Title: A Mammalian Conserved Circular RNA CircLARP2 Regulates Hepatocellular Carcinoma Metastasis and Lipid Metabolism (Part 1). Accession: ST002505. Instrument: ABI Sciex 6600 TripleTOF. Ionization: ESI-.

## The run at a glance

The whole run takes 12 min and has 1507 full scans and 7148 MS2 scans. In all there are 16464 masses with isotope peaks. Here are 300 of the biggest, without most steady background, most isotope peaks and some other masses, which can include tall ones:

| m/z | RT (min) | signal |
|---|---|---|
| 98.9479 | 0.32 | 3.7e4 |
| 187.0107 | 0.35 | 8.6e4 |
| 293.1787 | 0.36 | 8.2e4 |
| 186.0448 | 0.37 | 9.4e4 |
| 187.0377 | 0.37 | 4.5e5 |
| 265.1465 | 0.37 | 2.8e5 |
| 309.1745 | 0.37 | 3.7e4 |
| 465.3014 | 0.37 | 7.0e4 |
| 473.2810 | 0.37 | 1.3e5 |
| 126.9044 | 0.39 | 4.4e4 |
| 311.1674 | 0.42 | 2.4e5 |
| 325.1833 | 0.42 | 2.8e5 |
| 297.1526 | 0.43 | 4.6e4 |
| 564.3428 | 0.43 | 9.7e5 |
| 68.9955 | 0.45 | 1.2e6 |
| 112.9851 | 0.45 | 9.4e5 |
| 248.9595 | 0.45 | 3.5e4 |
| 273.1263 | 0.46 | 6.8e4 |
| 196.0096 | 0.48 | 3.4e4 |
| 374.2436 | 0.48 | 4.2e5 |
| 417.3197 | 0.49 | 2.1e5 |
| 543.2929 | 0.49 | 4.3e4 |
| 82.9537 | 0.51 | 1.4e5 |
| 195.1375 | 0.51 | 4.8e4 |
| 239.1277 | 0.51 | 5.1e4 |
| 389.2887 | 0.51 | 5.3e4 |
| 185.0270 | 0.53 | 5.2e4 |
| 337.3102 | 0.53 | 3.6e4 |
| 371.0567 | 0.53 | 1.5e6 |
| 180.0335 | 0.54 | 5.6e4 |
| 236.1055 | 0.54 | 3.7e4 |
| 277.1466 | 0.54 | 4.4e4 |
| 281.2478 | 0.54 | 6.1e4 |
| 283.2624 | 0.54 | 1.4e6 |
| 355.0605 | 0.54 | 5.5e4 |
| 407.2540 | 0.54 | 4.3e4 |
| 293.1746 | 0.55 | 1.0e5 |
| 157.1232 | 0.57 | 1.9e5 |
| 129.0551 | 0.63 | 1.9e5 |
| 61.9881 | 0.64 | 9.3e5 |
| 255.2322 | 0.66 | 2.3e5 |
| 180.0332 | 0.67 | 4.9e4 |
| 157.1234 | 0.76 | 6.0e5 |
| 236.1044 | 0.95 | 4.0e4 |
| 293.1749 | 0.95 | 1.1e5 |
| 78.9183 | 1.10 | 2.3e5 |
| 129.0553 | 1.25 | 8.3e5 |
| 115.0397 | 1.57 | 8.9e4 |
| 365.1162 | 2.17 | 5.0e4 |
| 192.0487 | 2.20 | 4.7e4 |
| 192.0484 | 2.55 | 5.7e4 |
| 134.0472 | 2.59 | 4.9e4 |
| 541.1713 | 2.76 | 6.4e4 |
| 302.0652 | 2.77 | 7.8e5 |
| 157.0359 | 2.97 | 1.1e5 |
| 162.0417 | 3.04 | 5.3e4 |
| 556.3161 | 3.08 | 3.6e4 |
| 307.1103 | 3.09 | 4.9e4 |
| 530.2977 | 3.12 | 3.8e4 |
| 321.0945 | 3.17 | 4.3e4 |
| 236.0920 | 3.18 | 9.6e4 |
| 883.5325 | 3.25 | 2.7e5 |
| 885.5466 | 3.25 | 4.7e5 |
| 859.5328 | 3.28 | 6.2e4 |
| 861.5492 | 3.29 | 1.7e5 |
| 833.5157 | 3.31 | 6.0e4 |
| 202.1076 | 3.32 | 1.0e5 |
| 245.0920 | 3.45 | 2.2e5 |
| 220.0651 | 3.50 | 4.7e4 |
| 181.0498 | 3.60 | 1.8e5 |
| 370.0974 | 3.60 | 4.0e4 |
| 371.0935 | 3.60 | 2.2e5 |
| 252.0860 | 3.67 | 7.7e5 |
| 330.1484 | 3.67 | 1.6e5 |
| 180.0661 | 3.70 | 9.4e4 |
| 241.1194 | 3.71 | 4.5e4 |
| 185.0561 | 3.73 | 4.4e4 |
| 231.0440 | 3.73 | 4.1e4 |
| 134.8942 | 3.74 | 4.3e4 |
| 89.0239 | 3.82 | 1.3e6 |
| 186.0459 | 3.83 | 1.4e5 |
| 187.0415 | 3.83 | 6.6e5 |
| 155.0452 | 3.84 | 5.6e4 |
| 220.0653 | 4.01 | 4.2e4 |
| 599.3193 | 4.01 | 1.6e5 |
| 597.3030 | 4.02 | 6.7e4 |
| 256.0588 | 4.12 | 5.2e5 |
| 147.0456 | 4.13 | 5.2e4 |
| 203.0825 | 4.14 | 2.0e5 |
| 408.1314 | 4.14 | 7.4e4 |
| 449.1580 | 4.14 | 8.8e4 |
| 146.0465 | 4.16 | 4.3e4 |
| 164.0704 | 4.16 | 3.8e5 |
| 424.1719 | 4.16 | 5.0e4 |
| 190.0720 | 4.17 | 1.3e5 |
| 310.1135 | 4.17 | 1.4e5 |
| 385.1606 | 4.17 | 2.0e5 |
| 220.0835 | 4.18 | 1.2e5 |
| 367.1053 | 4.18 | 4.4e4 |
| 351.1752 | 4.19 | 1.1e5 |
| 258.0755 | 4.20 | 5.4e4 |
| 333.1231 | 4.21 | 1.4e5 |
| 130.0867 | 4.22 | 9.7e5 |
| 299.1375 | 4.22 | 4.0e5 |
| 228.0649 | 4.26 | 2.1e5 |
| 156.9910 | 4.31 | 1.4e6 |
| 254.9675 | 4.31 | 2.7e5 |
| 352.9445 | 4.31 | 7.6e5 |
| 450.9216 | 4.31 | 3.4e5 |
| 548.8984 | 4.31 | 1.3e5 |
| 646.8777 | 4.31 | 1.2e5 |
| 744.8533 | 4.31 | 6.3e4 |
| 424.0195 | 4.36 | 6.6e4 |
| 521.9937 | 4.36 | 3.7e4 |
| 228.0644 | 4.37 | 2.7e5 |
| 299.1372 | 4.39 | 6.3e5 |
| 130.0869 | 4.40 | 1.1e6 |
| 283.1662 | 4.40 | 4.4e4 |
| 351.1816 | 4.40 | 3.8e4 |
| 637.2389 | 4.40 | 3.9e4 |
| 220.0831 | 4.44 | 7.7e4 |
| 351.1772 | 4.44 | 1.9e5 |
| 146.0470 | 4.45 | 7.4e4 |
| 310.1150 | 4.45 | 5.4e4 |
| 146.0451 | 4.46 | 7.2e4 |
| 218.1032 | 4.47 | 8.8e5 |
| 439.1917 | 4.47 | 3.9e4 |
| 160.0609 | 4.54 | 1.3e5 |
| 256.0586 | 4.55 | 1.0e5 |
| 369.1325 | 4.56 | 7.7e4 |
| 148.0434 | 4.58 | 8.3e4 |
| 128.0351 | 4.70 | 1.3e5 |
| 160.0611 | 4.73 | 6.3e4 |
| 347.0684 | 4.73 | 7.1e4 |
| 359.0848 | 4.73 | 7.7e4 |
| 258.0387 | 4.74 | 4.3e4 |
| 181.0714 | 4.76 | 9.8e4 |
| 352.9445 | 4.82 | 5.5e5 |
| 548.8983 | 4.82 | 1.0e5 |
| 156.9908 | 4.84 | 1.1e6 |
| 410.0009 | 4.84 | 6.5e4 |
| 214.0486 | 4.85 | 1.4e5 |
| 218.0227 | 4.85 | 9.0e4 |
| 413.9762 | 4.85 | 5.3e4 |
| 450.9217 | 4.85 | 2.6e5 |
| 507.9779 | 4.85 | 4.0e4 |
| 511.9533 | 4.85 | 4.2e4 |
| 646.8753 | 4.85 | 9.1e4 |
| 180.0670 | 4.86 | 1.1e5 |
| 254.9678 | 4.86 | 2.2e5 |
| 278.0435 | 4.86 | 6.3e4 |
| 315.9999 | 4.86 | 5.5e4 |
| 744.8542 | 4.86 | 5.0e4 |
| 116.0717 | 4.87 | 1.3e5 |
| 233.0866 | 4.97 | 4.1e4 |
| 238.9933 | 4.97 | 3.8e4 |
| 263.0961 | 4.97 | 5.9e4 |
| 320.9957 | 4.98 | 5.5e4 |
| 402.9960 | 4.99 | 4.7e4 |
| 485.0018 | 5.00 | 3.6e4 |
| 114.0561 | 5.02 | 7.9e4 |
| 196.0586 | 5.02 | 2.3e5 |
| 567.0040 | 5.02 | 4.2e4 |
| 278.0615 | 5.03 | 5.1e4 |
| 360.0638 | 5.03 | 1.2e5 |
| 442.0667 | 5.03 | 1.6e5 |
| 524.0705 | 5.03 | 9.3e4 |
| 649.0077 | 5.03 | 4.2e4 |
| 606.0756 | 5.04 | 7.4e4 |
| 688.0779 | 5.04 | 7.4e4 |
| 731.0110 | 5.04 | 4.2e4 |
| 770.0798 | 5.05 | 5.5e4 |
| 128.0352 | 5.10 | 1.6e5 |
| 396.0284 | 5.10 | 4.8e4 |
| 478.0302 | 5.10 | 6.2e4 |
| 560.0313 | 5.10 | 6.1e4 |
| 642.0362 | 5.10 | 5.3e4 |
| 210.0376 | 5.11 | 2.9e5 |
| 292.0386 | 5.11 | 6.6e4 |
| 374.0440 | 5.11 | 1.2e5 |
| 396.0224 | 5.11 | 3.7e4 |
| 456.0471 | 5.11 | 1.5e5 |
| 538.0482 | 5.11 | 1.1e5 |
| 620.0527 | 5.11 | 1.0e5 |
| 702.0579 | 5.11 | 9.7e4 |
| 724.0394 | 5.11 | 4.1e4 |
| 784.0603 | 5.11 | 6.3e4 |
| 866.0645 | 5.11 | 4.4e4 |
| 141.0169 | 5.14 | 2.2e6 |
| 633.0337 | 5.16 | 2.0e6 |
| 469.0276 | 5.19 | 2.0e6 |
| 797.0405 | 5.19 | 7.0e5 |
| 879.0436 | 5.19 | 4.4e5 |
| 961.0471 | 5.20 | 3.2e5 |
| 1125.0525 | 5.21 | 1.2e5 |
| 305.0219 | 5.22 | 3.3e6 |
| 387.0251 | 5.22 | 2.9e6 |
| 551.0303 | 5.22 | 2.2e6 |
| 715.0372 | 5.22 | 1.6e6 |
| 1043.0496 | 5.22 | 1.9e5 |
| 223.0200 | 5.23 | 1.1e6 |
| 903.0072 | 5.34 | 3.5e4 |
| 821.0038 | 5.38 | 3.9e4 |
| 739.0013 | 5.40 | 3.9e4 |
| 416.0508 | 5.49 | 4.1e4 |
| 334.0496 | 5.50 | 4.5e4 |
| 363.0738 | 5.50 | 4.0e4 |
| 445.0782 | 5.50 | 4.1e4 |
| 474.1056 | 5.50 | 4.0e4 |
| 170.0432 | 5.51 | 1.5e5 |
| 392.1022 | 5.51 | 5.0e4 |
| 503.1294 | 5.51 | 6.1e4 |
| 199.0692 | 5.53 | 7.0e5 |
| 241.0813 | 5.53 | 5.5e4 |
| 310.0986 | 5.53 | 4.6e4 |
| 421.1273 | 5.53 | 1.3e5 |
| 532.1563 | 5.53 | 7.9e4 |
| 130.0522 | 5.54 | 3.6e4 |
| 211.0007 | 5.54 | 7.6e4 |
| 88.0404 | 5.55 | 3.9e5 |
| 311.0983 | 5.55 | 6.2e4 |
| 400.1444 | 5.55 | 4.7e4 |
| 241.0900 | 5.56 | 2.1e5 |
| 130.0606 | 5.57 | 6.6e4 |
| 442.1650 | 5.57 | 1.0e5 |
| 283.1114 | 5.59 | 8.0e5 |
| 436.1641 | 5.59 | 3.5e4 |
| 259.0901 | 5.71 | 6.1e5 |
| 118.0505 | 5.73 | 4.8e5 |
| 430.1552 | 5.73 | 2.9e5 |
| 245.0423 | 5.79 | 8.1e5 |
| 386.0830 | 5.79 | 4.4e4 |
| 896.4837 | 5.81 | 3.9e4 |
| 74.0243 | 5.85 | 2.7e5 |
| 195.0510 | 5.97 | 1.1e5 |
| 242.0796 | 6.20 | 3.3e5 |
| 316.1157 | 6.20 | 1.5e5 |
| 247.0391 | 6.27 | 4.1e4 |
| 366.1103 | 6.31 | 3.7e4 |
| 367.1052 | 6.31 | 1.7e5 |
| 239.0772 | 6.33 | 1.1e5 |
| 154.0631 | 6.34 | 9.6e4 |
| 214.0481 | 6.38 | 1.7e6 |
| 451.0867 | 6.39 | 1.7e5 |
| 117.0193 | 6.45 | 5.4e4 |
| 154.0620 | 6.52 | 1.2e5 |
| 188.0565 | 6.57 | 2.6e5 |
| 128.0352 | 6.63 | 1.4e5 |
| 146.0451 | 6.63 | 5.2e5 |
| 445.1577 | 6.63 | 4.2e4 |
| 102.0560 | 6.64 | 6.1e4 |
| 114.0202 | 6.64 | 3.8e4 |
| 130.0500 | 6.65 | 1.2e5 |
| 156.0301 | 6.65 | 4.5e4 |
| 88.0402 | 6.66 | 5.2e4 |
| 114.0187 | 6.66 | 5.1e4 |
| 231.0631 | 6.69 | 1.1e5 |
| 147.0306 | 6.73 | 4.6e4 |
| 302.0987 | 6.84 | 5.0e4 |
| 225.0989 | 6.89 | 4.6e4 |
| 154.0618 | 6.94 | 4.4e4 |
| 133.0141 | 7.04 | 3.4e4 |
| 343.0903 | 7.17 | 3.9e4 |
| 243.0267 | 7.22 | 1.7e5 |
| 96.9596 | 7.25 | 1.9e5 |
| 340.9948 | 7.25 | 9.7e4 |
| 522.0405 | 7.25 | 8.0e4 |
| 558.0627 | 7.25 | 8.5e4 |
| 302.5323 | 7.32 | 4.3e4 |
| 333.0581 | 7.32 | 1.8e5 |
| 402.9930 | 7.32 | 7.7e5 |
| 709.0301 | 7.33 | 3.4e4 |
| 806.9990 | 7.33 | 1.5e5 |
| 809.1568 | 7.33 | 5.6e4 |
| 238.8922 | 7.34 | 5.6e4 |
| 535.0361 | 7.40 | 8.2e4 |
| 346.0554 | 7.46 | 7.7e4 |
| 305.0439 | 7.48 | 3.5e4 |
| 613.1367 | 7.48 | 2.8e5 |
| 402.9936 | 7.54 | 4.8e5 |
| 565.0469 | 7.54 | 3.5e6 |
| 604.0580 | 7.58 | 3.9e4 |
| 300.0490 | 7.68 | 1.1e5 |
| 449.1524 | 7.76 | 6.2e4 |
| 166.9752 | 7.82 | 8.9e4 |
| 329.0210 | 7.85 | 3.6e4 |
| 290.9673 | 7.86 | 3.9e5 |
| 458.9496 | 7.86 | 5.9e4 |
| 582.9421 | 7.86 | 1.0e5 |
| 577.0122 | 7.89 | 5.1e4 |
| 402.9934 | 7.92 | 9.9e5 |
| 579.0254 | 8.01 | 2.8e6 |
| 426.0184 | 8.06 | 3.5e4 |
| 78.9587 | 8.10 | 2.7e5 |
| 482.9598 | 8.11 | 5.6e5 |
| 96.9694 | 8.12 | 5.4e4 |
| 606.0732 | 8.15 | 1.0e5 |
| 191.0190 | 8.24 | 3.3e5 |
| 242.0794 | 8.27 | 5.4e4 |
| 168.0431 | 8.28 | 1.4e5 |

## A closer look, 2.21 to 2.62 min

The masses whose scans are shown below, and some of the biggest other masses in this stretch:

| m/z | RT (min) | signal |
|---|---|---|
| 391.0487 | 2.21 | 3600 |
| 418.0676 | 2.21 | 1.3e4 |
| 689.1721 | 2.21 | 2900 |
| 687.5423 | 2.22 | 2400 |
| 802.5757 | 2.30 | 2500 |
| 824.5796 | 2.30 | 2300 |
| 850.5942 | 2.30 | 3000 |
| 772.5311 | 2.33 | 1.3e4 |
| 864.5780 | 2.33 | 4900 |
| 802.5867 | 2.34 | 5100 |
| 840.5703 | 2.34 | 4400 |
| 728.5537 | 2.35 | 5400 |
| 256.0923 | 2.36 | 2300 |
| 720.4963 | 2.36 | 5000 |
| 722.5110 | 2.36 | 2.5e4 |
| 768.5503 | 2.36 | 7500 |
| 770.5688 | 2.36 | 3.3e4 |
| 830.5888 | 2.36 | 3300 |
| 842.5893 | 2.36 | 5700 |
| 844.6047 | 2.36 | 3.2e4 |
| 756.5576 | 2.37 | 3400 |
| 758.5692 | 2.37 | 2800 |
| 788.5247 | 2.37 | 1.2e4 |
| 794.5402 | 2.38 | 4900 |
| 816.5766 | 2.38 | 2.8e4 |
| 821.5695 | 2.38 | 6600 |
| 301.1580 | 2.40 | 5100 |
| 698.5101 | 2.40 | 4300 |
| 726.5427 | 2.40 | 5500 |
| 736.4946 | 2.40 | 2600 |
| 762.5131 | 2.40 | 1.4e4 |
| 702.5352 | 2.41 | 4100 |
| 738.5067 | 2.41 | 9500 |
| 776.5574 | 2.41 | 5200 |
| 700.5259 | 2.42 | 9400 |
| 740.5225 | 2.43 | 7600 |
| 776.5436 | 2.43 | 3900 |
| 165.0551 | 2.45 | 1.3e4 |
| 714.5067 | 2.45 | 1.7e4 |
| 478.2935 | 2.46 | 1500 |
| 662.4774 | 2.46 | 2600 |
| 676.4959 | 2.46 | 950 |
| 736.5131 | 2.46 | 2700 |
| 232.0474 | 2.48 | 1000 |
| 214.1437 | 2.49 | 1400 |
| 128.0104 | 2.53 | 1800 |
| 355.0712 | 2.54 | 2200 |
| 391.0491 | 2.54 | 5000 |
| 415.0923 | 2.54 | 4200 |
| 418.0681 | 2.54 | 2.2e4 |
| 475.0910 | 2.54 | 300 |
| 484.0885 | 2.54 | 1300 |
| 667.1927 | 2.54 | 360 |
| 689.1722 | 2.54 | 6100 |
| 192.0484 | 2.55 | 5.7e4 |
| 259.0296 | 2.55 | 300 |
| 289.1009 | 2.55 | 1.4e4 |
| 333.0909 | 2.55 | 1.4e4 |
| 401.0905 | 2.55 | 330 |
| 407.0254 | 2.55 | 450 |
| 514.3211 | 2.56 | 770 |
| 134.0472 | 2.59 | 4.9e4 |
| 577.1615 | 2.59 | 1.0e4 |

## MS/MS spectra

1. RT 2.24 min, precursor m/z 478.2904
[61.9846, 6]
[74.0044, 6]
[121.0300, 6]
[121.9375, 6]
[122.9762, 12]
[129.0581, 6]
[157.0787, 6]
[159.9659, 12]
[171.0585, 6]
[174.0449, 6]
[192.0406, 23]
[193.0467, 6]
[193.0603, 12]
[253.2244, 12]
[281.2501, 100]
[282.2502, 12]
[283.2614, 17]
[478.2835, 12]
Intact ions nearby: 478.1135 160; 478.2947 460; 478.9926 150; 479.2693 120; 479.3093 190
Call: A weak lead: LPE 18:1, C23H46NO7P, [M-H]-.
Annotated peaks:
283.2614 C18H35O2-
281.2501 C18H33O2-
121.0300 C7H5O2-

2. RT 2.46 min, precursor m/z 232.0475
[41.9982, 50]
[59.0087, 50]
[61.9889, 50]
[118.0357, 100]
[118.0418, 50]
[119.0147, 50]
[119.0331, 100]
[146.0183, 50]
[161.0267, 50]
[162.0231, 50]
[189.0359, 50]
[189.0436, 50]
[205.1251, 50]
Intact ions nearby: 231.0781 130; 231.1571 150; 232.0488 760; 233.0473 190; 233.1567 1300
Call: Tentative composition C9H6N5O3-. A better scan would help confirm this.

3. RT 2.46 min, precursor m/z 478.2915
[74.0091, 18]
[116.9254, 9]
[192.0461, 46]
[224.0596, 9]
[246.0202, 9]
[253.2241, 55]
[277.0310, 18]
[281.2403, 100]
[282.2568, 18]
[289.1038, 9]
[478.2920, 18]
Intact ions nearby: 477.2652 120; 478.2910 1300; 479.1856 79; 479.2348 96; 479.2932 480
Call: Tentative composition C23H45NO7P-. A better scan would help confirm this.

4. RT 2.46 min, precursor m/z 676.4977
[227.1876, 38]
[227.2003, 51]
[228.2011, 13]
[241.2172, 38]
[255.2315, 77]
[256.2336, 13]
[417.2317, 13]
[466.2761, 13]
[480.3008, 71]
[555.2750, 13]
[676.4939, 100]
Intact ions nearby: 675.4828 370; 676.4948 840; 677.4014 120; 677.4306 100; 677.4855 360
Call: Likely the lipid PE 31:0 (C36H72NO8P, [M-H]-).
Annotated peaks:
676.4939 precursor
255.2315 C16H31O2-
241.2172 C15H29O2-
227.2003 C14H27O2-

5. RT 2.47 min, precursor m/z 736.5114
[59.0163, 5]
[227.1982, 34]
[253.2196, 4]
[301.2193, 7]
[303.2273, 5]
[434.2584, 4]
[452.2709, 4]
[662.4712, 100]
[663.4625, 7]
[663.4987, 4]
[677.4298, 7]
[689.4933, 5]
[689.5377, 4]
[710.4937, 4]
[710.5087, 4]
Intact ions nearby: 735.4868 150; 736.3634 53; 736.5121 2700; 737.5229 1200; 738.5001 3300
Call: Comes out with scan 4, and the two masses fit one molecule, C36H72NO8P, as [M-H]- there and [M+CH3COO]- here. That would make the ion C38H75NO10P-.
Annotated peaks:
663.4625 C35H68O9P-
662.4712 C35H69NO8P-
301.2193 C20H29O2-

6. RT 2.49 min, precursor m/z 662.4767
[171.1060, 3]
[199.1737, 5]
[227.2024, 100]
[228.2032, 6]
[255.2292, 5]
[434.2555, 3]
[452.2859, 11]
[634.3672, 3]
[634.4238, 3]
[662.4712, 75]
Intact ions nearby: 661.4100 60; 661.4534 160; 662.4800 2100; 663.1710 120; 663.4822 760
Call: C35H69NO8P-; most likely C35H70NO8P as [M-H]-. No structure assigned. Likely class: Glycerophospholipids.
Annotated peaks:
662.4712 precursor
227.2024 C14H27O2-

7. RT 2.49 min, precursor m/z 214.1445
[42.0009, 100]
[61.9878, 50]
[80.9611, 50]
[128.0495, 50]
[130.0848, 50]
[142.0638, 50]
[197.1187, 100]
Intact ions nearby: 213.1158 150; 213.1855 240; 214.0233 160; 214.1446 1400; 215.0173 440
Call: Tentative composition C11H20NO3-. A better scan would help confirm this.
Annotated peaks:
197.1187 C11H17O3-

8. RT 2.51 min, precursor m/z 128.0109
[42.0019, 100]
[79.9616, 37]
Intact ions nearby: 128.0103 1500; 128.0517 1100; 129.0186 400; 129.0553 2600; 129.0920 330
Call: Ion formula C3H2N3O3-; adduct and structure open. Some main peaks are unassigned, so the spectrum may be mixed. The spectrum may be mixed.

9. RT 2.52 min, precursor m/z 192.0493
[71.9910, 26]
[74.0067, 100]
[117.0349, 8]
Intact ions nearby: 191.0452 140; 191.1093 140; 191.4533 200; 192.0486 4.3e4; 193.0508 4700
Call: C10H10NOS-; most likely C10H11NOS as [M-H]-. No structure assigned. Likely class: Benzene and substituted derivatives.
Chance of each structure for C10H11NOS [M-H]-:
N-ethanethioyl-2-phenylacetamide, CC(=S)NC(=O)Cc1ccccc1 0.20
O=C(Cc1ccccc1)NC=CS (in silico) 0.10
not listed 0.70
Annotated peaks:
117.0349 C8H5O-
74.0067 C2H4NS-
71.9910 C2H2NS-

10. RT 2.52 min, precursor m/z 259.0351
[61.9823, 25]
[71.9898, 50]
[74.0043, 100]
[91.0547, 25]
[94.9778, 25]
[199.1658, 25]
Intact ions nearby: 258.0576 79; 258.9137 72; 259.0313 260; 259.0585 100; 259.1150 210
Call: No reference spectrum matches. Tentative formulas, best first: C10H9F2N2O2S-, score 0.85. If right, neutral C10H10F2N2O2S, [M-H]-. If C10H9F2N2O2S-: fragments: 94.9778 C2HF2S-, 71.9898 C2H2NS-.

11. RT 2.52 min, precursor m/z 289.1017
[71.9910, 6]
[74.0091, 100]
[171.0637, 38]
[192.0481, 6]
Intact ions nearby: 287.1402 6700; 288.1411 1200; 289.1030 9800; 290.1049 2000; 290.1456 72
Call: Ion formula C15H17N2O2S-; adduct and structure open. A better scan would help confirm this. Some main peaks are unassigned, so the spectrum may be mixed.

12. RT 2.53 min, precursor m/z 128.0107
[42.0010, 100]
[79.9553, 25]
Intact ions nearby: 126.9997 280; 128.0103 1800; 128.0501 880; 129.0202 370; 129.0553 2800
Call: Ion formula C3H2N3O3-; adduct and structure open. Some main peaks are unassigned, so the spectrum may be mixed.

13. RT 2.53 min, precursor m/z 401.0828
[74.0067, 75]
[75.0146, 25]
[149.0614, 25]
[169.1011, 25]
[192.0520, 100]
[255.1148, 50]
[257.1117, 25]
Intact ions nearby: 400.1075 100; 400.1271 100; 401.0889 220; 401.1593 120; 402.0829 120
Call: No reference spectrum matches. Tentative formulas, best first: C19H17N2O6S-, score 0.11.

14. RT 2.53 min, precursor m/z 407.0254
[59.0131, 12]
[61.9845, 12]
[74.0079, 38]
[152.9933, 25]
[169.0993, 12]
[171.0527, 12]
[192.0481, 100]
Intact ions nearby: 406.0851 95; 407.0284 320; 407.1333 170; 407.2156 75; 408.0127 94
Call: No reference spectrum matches. Tentative formulas, best first: C13H15N2O9S2-, score 0.16. Small ions: 59.0131 C2H3O2-. The spectrum may be mixed.

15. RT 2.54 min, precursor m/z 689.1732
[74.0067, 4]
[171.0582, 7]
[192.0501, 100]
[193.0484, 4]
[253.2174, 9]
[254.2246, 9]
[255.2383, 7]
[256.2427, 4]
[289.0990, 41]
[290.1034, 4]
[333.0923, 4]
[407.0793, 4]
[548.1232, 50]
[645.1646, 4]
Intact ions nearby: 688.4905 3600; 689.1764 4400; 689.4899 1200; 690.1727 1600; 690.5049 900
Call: Ion formula C32H34N4NaO8S2-; adduct and structure open. This ion alone may not settle the call.
Annotated peaks:
74.0067 C2H4NS-

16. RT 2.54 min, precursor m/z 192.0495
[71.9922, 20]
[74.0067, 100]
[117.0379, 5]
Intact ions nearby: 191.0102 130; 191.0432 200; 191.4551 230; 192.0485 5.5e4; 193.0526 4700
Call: C10H10NOS-; most likely C10H11NOS as [M-H]-. No structure assigned. Likely class: Benzene and substituted derivatives.
Chance of each structure for C10H11NOS [M-H]-:
N-ethanethioyl-2-phenylacetamide, CC(=S)NC(=O)Cc1ccccc1 0.20
O=C(Cc1ccccc1)NC=CS (in silico) 0.10
not listed 0.70
Annotated peaks:
74.0067 C2H4NS-
71.9922 C2H2NS-

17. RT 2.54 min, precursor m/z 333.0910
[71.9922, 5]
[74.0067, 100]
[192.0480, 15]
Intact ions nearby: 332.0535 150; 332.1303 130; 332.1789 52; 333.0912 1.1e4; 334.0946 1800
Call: Neutral formula C16H18N2O4S ([M-H]-); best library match Penicillin G, SMILES CC1(C)SC2C(N=C(O)Cc3ccccc3)C(=O)N2C1C(=O)O. Compound class: Organic acids and derivatives / Carboxylic acids and derivatives.
Annotated peaks:
192.0480 C10H10NOS-
74.0067 C2H4NS-
71.9922 C2H2NS-

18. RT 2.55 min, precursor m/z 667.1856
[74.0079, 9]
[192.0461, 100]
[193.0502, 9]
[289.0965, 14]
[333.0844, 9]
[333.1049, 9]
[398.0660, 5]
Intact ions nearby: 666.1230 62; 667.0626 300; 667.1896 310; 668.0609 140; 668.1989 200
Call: Ion formula C32H35N4O8S2-; adduct and structure open. Likely class: Peptidomimetics.
Annotated peaks:
74.0079 C2H4NS-

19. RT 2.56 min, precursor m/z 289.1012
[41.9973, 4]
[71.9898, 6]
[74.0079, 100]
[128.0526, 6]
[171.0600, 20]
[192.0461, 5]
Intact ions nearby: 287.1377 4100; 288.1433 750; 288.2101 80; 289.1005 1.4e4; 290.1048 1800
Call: C15H17N2O2S-; most likely C15H18N2O2S as [M-H]-. No structure assigned.
Chance of each structure for C15H18N2O2S [M-H]-:
CC1(C)CN2C(=O)C(NC(=O)Cc3ccccc3)C2S1 (in silico) 0.20
not listed 0.80
Annotated peaks:
171.0600 C7H11N2OS-
128.0526 C6H10NS-
74.0079 C2H4NS-
71.9898 C2H2NS-

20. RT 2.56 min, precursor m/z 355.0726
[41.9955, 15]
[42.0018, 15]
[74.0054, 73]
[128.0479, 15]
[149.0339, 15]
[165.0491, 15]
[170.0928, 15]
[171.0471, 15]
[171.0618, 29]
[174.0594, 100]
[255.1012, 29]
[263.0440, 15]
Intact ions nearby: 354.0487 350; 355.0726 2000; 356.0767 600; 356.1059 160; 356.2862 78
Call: Elutes with scan 17, and the two masses fit one molecule, C16H18N2O4S, as [M-H]- there and [M+Na-2H]- here. [M+Na-2H]- of C16H18N2O4S; probably Penicillin G, CC1(C)SC2C(NC(=O)Cc3ccccc3)C(=O)N2C1C(=O)O or a near isomer. Likely class: Peptidomimetics. This ion alone may not settle the call.
Annotated peaks:
263.0440 C13H8N2NaO3-
174.0594 C7H12NO2S-
165.0491 C8H9N2S-
128.0479 C7H7NNa-
74.0054 C2H4NS-

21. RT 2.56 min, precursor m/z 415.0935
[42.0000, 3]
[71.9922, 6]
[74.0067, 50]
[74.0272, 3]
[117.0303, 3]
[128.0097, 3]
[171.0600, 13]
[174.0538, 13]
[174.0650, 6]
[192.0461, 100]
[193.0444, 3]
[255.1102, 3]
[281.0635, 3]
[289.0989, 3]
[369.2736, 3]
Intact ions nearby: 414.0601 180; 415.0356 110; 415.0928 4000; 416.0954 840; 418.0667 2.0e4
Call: Comes out with scan 17, and together they fit one molecule, C16H18N2O4S, as [M-H]- there and [M-H+CH3COONa]- here. Without that clue: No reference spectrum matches. Tentative formulas, best first: C15H19N4O8S-, score 0.47.

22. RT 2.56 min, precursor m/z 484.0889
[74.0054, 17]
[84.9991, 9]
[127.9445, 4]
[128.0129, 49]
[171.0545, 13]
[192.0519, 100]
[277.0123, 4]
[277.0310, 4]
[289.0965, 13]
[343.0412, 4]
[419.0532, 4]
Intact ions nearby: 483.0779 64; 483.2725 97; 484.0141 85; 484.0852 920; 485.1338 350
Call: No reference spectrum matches. Tentative formulas, best first: C27H18NO6S-, score 0.08.

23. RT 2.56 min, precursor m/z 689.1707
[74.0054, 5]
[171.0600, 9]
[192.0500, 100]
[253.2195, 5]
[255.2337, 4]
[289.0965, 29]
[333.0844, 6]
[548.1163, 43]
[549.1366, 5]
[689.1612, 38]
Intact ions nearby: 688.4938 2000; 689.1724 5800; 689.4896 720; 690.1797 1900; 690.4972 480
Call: Ion formula C32H34N4NaO8S2-; adduct and structure open. This ion alone may not settle the call.
Annotated peaks:
171.0600 C7H11N2OS-
74.0054 C2H4NS-

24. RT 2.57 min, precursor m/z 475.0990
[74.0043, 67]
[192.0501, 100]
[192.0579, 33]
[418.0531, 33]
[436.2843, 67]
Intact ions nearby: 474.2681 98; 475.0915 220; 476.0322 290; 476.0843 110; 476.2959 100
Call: Likely O=C(Cc1ccccc1)NC(CSSCC(NC(=O)Cc1ccccc1)C(=O)O)C(=O)O (C22H24N2O6S2, [M-H]-).
Chance of each structure for C22H24N2O6S2 [M-H]-:
O=C(Cc1ccccc1)NC(CSSCC(NC(=O)Cc1ccccc1)C(=O)O)C(=O)O 0.70
not listed 0.30

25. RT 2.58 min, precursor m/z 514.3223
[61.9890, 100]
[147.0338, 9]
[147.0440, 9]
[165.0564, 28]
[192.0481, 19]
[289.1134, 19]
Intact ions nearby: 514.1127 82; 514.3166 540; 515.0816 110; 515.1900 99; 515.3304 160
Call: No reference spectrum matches. Tentative formulas, best first: C27H48NO6S-, score 0.43.

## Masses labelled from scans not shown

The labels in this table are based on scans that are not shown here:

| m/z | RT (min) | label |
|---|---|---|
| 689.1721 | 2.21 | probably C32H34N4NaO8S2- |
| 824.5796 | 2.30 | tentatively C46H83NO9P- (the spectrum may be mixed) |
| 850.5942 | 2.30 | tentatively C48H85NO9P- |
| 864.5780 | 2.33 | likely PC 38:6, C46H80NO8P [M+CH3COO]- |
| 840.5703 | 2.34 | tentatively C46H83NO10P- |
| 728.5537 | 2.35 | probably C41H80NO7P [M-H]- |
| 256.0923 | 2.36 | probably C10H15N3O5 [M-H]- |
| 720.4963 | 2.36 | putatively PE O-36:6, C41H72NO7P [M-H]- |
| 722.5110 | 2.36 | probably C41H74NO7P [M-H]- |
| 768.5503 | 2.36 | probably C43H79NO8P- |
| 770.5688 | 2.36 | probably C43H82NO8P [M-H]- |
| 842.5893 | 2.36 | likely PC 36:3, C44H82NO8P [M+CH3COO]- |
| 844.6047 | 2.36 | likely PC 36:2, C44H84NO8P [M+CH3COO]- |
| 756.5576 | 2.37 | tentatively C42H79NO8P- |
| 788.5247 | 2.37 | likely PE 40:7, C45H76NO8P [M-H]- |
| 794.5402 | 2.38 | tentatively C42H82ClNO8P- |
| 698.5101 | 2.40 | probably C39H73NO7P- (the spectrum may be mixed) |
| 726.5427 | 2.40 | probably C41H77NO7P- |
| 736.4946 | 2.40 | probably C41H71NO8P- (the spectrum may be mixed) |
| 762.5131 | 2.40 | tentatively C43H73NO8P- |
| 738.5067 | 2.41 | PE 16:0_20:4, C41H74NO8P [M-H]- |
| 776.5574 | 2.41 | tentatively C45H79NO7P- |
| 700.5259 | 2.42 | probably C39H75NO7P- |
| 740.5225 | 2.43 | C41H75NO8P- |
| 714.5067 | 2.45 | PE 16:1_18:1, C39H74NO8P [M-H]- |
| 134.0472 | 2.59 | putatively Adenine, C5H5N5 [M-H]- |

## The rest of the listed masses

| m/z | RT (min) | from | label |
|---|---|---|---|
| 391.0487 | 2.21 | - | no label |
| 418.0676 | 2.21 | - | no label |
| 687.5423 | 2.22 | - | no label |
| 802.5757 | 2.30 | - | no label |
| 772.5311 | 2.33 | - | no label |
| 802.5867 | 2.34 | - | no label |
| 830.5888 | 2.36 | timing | probably [M+HCOO]- of the molecule that gives 844.6047 (likely PC 36:2) |
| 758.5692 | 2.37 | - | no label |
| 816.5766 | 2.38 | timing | probably [M+HCOO]- of the molecule that gives 770.5688 (C43H82NO8P) |
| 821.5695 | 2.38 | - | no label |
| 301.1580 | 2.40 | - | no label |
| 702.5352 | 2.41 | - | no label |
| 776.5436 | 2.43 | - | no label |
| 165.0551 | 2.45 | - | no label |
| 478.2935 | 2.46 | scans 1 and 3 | tentatively LPE 18:1, C23H46NO7P [M-H]- |
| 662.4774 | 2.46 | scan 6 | probably C35H70NO8P [M-H]- |
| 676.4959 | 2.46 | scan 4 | likely PE 31:0, C36H72NO8P [M-H]- |
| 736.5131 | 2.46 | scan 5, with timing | probably [M+CH3COO]- of the molecule that gives 676.4959 (likely PE 31:0) |
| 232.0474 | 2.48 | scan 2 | tentatively C9H6N5O3- |
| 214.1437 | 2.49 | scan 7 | tentatively C11H20NO3- |
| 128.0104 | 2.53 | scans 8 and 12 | probably C3H2N3O3- (the spectrum may be mixed) |
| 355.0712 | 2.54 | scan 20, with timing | probably [M+Na-2H]- of the molecule that gives 333.0909 (putatively Penicillin G) |
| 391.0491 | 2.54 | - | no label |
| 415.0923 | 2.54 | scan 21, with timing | probably [M-H+CH3COONa]- of the molecule that gives 333.0909 (putatively Penicillin G) |
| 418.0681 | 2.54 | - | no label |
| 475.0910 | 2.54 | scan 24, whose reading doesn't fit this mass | no label |
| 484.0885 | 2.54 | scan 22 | no label |
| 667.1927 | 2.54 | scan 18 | C32H35N4O8S2- |
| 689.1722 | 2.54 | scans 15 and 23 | probably C32H34N4NaO8S2- |
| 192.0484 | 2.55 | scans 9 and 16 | probably C10H11NOS [M-H]- |
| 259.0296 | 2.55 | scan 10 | no label |
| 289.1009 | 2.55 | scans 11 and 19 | probably C15H18N2O2S [M-H]- |
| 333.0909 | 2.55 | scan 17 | putatively Penicillin G, C16H18N2O4S [M-H]- |
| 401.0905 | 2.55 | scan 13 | no label |
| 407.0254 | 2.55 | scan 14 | no label |
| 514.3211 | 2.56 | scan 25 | no label |
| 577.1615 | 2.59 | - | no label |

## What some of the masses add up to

- At 2.36 min, 2 masses probably come from one molecule, likely PC 36:2 (C44H84NO8P): 844.6047 [M+CH3COO]- and 830.5888 [M+HCOO]-.
- At 2.36 min, 2 masses probably come from one molecule, C43H82NO8P: 770.5688 [M-H]- and 816.5766 [M+HCOO]-.
- At 2.46 min, 2 masses probably come from one molecule, likely PE 31:0 (C36H72NO8P): 676.4959 [M-H]- and 736.5131 [M+CH3COO]-.
- At 2.55 min, 3 masses probably come from one molecule, putatively Penicillin G (C16H18N2O4S): 333.0909 [M-H]-, 355.0712 [M+Na-2H]- and 415.0923 [M-H+CH3COONa]-.